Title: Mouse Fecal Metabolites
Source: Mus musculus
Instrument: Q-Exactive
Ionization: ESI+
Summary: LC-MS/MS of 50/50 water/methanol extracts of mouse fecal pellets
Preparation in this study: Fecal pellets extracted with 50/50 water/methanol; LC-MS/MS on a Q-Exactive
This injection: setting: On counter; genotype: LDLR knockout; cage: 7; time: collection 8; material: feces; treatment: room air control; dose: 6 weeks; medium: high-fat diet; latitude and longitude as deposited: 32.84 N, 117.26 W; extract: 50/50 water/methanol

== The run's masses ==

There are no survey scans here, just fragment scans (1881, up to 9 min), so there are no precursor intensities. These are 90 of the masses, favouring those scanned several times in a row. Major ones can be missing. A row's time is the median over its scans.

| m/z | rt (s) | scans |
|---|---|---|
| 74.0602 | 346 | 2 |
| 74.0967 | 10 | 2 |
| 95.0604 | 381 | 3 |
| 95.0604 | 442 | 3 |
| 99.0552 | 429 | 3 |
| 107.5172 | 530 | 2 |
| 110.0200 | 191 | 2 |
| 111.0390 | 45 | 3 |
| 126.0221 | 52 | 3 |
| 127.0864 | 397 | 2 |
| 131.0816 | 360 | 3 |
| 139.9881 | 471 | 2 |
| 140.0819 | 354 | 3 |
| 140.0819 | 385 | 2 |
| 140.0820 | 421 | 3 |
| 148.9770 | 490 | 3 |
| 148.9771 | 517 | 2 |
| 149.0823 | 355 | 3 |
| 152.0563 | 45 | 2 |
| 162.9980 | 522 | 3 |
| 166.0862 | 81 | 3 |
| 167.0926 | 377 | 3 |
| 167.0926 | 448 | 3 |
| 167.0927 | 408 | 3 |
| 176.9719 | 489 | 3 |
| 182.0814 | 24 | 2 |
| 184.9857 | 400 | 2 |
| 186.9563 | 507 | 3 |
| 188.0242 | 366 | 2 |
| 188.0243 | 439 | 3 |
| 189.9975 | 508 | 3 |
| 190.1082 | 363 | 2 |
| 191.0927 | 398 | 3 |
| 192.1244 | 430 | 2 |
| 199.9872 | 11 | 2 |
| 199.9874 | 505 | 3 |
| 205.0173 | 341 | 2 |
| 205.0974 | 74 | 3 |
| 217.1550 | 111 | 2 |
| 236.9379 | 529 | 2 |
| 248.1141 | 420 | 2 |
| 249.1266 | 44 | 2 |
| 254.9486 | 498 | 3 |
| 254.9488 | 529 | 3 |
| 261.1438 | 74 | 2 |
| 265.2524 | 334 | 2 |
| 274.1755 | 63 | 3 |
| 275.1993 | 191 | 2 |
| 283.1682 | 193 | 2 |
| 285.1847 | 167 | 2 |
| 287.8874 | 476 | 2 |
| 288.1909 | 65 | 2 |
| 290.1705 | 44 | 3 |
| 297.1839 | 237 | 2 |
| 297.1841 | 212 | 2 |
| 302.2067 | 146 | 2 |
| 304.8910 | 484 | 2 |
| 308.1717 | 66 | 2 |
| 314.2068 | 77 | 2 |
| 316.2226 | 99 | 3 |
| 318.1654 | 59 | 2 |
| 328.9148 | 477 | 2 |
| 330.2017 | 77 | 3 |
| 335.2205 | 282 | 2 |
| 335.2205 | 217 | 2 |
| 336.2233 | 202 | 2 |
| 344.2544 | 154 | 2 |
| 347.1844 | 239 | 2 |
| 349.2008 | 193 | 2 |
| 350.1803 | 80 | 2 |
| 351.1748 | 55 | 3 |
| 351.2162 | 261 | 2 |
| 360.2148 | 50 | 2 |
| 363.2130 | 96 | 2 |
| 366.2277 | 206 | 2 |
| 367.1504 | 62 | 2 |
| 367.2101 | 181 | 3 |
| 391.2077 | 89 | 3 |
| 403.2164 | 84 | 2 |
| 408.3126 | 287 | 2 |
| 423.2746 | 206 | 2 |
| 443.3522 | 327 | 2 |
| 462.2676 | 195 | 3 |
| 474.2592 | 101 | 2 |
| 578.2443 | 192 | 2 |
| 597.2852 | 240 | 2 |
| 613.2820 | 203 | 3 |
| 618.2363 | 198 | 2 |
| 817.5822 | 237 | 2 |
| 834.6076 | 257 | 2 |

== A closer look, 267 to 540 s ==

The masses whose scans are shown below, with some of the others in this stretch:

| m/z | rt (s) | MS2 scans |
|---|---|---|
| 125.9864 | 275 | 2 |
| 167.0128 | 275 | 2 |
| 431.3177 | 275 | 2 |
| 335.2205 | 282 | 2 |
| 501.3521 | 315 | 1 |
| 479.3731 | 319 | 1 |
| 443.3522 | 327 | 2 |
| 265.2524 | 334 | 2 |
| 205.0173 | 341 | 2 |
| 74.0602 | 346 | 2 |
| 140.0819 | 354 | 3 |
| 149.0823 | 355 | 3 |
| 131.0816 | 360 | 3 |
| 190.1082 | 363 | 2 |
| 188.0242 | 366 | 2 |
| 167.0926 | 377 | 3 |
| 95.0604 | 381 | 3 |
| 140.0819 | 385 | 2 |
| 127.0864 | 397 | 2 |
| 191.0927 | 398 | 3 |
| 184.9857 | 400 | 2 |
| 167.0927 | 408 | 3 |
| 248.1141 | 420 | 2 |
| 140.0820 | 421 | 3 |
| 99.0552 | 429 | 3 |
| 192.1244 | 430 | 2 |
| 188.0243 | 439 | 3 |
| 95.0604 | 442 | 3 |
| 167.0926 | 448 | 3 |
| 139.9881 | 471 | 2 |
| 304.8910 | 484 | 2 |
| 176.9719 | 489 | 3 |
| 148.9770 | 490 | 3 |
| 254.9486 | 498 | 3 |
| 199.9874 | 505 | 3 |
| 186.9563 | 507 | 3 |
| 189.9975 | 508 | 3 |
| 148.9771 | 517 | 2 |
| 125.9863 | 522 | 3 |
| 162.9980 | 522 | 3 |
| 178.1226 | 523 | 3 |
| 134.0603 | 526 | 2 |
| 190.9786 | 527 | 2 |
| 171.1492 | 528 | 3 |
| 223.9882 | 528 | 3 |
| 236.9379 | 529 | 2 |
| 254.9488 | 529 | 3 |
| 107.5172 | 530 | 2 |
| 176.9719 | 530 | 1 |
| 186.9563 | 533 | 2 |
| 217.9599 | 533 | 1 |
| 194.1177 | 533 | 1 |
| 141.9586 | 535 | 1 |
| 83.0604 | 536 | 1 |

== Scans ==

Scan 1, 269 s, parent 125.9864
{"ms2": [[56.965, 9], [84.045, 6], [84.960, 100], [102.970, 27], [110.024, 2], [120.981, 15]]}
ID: Reads as calcium adduct ion (CaC3H4NO2+). Estimated probability 0.65.

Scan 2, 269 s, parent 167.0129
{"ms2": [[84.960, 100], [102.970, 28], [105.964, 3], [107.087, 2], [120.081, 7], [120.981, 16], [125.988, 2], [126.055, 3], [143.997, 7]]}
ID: Likely inorganic or metal-containing ion. Estimated probability 0.80.

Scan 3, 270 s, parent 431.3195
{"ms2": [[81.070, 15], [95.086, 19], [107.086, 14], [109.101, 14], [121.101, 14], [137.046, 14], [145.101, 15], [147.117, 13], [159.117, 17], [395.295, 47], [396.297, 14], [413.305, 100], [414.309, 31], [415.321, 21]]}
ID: Best ion formula, uncertain: C24H47O4S+. Possibly formed in the source. Estimated probability 0.70.
Annotated peaks:
- 413.305 = C24H45O3S+ (loss of H2O)
- 395.295 = C24H43O2S+ (loss of 2 H2O)
- 159.117 = C12H15+
- 147.117 = C11H15+
- 145.101 = C11H13+
- 121.101 = C9H13+
- 109.101 = C8H13+
- 107.086 = C8H11+
- 95.086 = C7H11+
- 81.070 = C6H9+

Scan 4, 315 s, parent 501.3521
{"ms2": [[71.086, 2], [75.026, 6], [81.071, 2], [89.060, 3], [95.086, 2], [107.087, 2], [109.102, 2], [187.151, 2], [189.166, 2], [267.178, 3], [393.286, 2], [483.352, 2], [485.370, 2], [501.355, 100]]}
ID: Small ions: 109.102 C8H13+, 107.087 C8H11+, 95.086 C7H11+, 89.060 C4H9O2+, 81.071 C6H9+, 71.086 C5H11+.

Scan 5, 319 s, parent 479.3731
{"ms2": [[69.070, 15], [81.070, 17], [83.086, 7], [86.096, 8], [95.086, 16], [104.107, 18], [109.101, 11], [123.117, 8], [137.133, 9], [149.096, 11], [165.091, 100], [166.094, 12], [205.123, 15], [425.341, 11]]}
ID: Tentatively Cc1c(C)c2c(c(C)c1O)CCC(C)(CCCC(C)CCCC(C)(O)CCC(O)C(C)(C)O)O2 or a related isomer (C29H50O5, [M+H]+). Estimated probability 0.51. Class: Prenol lipids.
Ranked candidates for C29H50O5 [M+H]+:
- Cc1c(C)c2c(c(C)c1O)CCC(C)(CCCC(C)CCCC(C)(O)CCC(O)C(C)(C)O)O2 (0.11)
- CCC(O)C(O)CCC(C)(O)CCCC(C)CCCC1(C)CCc2c(C)c(O)c(C)c(C)c2O1 (0.06)
- Cc1c(C)c2c(c(C)c1O)CCC(C)(CCCC(CO)CCCC(CO)CCCC(C)CO)O2 (0.04)
- something else (0.79)
Annotated peaks:
- 425.341 = C29H45O2+ (loss of 3 H2O)
- 205.123 = C13H17O2+
- 165.091 = C10H13O2+
- 149.096 = C10H13O+
- 137.133 = C10H17+
- 123.117 = C9H15+
- 109.101 = C8H13+
- 95.086 = C7H11+
- 83.086 = C6H11+
- 81.070 = C6H9+
- 69.070 = C5H9+

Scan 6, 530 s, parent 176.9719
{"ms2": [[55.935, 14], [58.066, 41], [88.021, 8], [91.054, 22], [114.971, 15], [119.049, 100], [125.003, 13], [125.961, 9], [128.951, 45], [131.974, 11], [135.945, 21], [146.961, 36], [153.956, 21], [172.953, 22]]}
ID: Likely inorganic or metal-containing ion. Estimated probability 0.80.

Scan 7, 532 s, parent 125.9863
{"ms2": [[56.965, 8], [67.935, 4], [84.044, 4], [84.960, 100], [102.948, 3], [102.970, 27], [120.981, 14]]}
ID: Reads as calcium adduct ion (CaC3H4NO2+). Estimated probability 0.65.

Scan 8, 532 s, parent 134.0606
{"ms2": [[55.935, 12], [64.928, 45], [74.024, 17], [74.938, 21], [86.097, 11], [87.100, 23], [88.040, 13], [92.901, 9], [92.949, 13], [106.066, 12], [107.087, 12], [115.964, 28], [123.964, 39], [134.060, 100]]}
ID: Best ion formula, uncertain: C8H8NO+. This scan alone may not settle the call. Much of the strong signal is not assigned to this ion.

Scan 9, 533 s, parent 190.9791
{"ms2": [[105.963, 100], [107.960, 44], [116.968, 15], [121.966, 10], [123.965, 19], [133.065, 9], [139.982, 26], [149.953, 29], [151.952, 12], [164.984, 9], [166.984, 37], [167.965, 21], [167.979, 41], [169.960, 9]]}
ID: Likely inorganic or metal-containing ion. Estimated probability 0.80.

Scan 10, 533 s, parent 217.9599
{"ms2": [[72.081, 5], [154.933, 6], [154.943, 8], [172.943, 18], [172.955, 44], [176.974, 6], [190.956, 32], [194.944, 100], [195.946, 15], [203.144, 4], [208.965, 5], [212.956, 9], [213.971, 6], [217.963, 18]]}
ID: Likely inorganic or metal-containing ion. Estimated probability 0.80.

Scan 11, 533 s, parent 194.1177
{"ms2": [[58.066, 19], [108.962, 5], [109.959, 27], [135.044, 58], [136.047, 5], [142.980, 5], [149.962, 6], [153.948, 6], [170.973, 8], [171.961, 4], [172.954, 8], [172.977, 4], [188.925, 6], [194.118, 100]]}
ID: Best ion formula, uncertain: C11H16NO2+. Estimated probability 0.88.
Ranked candidates for C11H16NO2 [M]+:
- (4-carboxyphenyl)methyl-trimethylazanium, C[N+](C)(C)Cc1ccc(C(=O)O)cc1 (0.26)
- (3-carboxyphenyl)methyl-trimethylazanium, C[N+](C)(C)Cc1cccc(C(=O)O)c1 (0.03)
- something else (0.71)
Annotated peaks:
- 194.118 = C11H16NO2+ (precursor)
- 135.044 = C8H7O2+ (loss of C3H9N)
- 58.066 = C3H8N+

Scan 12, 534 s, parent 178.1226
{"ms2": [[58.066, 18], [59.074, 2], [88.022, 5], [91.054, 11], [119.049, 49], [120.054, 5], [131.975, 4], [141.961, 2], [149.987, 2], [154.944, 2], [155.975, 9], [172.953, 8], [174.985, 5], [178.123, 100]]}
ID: The ion is C11H16NO+. This scan alone may not settle the call. Estimated probability 0.97.
Ranked candidates for C11H16NO [M]+:
- (2-formylphenyl)methyl-trimethylazanium, C[N+](C)(C)Cc1ccccc1C=O (0.25)
- (3-formylphenyl)methyl-trimethylazanium, C[N+](C)(C)Cc1cccc(C=O)c1 (0.20)
- trimethyl(phenacyl)azanium, C[N+](C)(C)CC(=O)c1ccccc1 (0.09)
- something else (0.46)
Annotated peaks:
- 178.123 = C11H16NO+ (precursor)
- 119.049 = C8H7O+ (loss of C3H9N)
- 91.054 = C7H7+ (loss of C4H9NO)
- 58.066 = C3H8N+

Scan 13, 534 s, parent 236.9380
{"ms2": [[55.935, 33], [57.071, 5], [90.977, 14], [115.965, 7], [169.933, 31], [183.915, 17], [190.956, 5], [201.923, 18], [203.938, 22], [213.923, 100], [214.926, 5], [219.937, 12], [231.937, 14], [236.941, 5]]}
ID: Likely inorganic or metal-containing ion. Estimated probability 0.80.

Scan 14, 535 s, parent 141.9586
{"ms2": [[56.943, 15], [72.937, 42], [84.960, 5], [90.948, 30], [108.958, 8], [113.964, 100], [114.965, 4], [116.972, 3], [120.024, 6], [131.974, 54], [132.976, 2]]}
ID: Likely inorganic or metal-containing ion. Estimated probability 0.80.

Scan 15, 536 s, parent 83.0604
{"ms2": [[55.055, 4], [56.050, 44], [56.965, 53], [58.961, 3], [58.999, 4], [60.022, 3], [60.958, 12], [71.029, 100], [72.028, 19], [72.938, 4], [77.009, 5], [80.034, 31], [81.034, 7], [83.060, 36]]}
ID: Best ion formula, uncertain: C4H7N2+. This ion alone may not settle the call. Much of the strong signal is not assigned to this ion.

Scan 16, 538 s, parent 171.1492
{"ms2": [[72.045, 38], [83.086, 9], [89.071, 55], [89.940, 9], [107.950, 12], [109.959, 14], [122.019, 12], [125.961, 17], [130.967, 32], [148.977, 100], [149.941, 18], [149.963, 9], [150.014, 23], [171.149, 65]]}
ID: Best ion formula, uncertain: C9H19N2O+. Much of the strong signal is not assigned to this ion.

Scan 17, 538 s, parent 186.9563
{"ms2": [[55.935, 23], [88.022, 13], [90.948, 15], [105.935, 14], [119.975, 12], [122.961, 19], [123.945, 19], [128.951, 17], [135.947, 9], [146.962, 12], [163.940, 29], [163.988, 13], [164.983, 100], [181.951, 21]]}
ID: Likely inorganic or metal-containing ion. Estimated probability 0.80.

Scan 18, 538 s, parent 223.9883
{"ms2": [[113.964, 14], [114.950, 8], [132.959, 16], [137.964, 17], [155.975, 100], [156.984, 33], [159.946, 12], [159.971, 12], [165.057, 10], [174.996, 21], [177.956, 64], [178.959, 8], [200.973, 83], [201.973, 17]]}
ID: Likely inorganic or metal-containing ion. Estimated probability 0.80.

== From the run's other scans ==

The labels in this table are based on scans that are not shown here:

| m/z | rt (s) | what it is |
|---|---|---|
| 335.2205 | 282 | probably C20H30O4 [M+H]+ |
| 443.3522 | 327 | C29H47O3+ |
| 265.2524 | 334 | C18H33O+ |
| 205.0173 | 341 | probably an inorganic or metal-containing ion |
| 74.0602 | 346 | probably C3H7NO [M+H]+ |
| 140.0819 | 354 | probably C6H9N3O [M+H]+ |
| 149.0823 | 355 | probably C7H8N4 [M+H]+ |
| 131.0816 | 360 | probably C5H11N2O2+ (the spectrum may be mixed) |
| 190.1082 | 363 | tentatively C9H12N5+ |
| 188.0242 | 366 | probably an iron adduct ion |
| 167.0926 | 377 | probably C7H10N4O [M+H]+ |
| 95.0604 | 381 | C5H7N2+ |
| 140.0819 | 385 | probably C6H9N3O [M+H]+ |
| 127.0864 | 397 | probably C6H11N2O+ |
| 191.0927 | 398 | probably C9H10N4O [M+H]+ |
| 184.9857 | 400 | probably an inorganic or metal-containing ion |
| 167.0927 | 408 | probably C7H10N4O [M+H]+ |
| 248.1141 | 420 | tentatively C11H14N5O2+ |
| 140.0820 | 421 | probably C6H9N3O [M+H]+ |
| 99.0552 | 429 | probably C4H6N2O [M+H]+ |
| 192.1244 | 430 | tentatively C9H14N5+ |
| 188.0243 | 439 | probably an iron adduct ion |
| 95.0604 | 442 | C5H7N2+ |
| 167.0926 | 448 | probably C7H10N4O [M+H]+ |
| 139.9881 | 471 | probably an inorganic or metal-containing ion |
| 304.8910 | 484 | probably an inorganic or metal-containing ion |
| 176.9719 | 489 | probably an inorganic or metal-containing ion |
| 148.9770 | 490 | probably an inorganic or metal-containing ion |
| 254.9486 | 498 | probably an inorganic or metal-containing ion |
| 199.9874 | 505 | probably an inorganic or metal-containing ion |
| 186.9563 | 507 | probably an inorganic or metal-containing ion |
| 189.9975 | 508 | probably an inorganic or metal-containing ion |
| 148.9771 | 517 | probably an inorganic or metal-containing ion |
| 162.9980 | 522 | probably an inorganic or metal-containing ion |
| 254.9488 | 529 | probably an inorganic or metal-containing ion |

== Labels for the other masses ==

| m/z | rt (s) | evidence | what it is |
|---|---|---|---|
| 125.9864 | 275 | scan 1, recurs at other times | probably a calcium adduct ion (perhaps background, or a peak's tail) |
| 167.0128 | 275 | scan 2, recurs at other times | probably an inorganic or metal-containing ion (perhaps background, or a peak's tail) |
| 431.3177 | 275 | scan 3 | tentatively C24H47O4S+ |
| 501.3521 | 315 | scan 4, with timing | probably [M+Na]+ of the molecule that gives 479.3731 (C29H50O5) |
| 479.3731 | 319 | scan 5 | tentatively Cc1c(C)c2c(c(C)c1O)CCC(C)(CCCC(C)CCCC(C)(O)CCC(O)C(C)(C)O)O2 or an isomer, C29H50O5 [M+H]+ |
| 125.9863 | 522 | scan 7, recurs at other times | probably a calcium adduct ion (perhaps background, or a peak's tail) |
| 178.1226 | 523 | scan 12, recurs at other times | probably C11H16NO+ (perhaps background, or a peak's tail) |
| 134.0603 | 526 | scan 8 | tentatively C8H8NO+ (the spectrum may be mixed) |
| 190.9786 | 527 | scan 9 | probably an inorganic or metal-containing ion |
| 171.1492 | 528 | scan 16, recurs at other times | tentatively C9H19N2O+ (the spectrum may be mixed) (perhaps background, or a peak's tail) |
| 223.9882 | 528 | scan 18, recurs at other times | probably an inorganic or metal-containing ion (perhaps background, or a peak's tail) |
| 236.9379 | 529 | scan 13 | probably an inorganic or metal-containing ion |
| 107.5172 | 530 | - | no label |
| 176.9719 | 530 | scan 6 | probably an inorganic or metal-containing ion |
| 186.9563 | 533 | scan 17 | probably an inorganic or metal-containing ion |
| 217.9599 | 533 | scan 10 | probably an inorganic or metal-containing ion |
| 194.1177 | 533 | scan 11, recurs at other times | tentatively C11H16NO2+ (perhaps background, or a peak's tail) |
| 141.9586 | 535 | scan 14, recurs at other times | probably an inorganic or metal-containing ion (perhaps background, or a peak's tail) |
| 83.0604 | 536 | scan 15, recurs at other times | tentatively C4H7N2+ (the spectrum may be mixed) (perhaps background, or a peak's tail) |

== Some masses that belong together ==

- At 319 s, 2 masses probably come from one molecule, tentatively Cc1c(C)c2c(c(C)c1O)CCC(C)(CCCC(C)CCCC(C)(O)CCC(O)C(C)(C)O)O2 or an isomer (C29H50O5): 479.3731 [M+H]+ and 501.3521 [M+Na]+.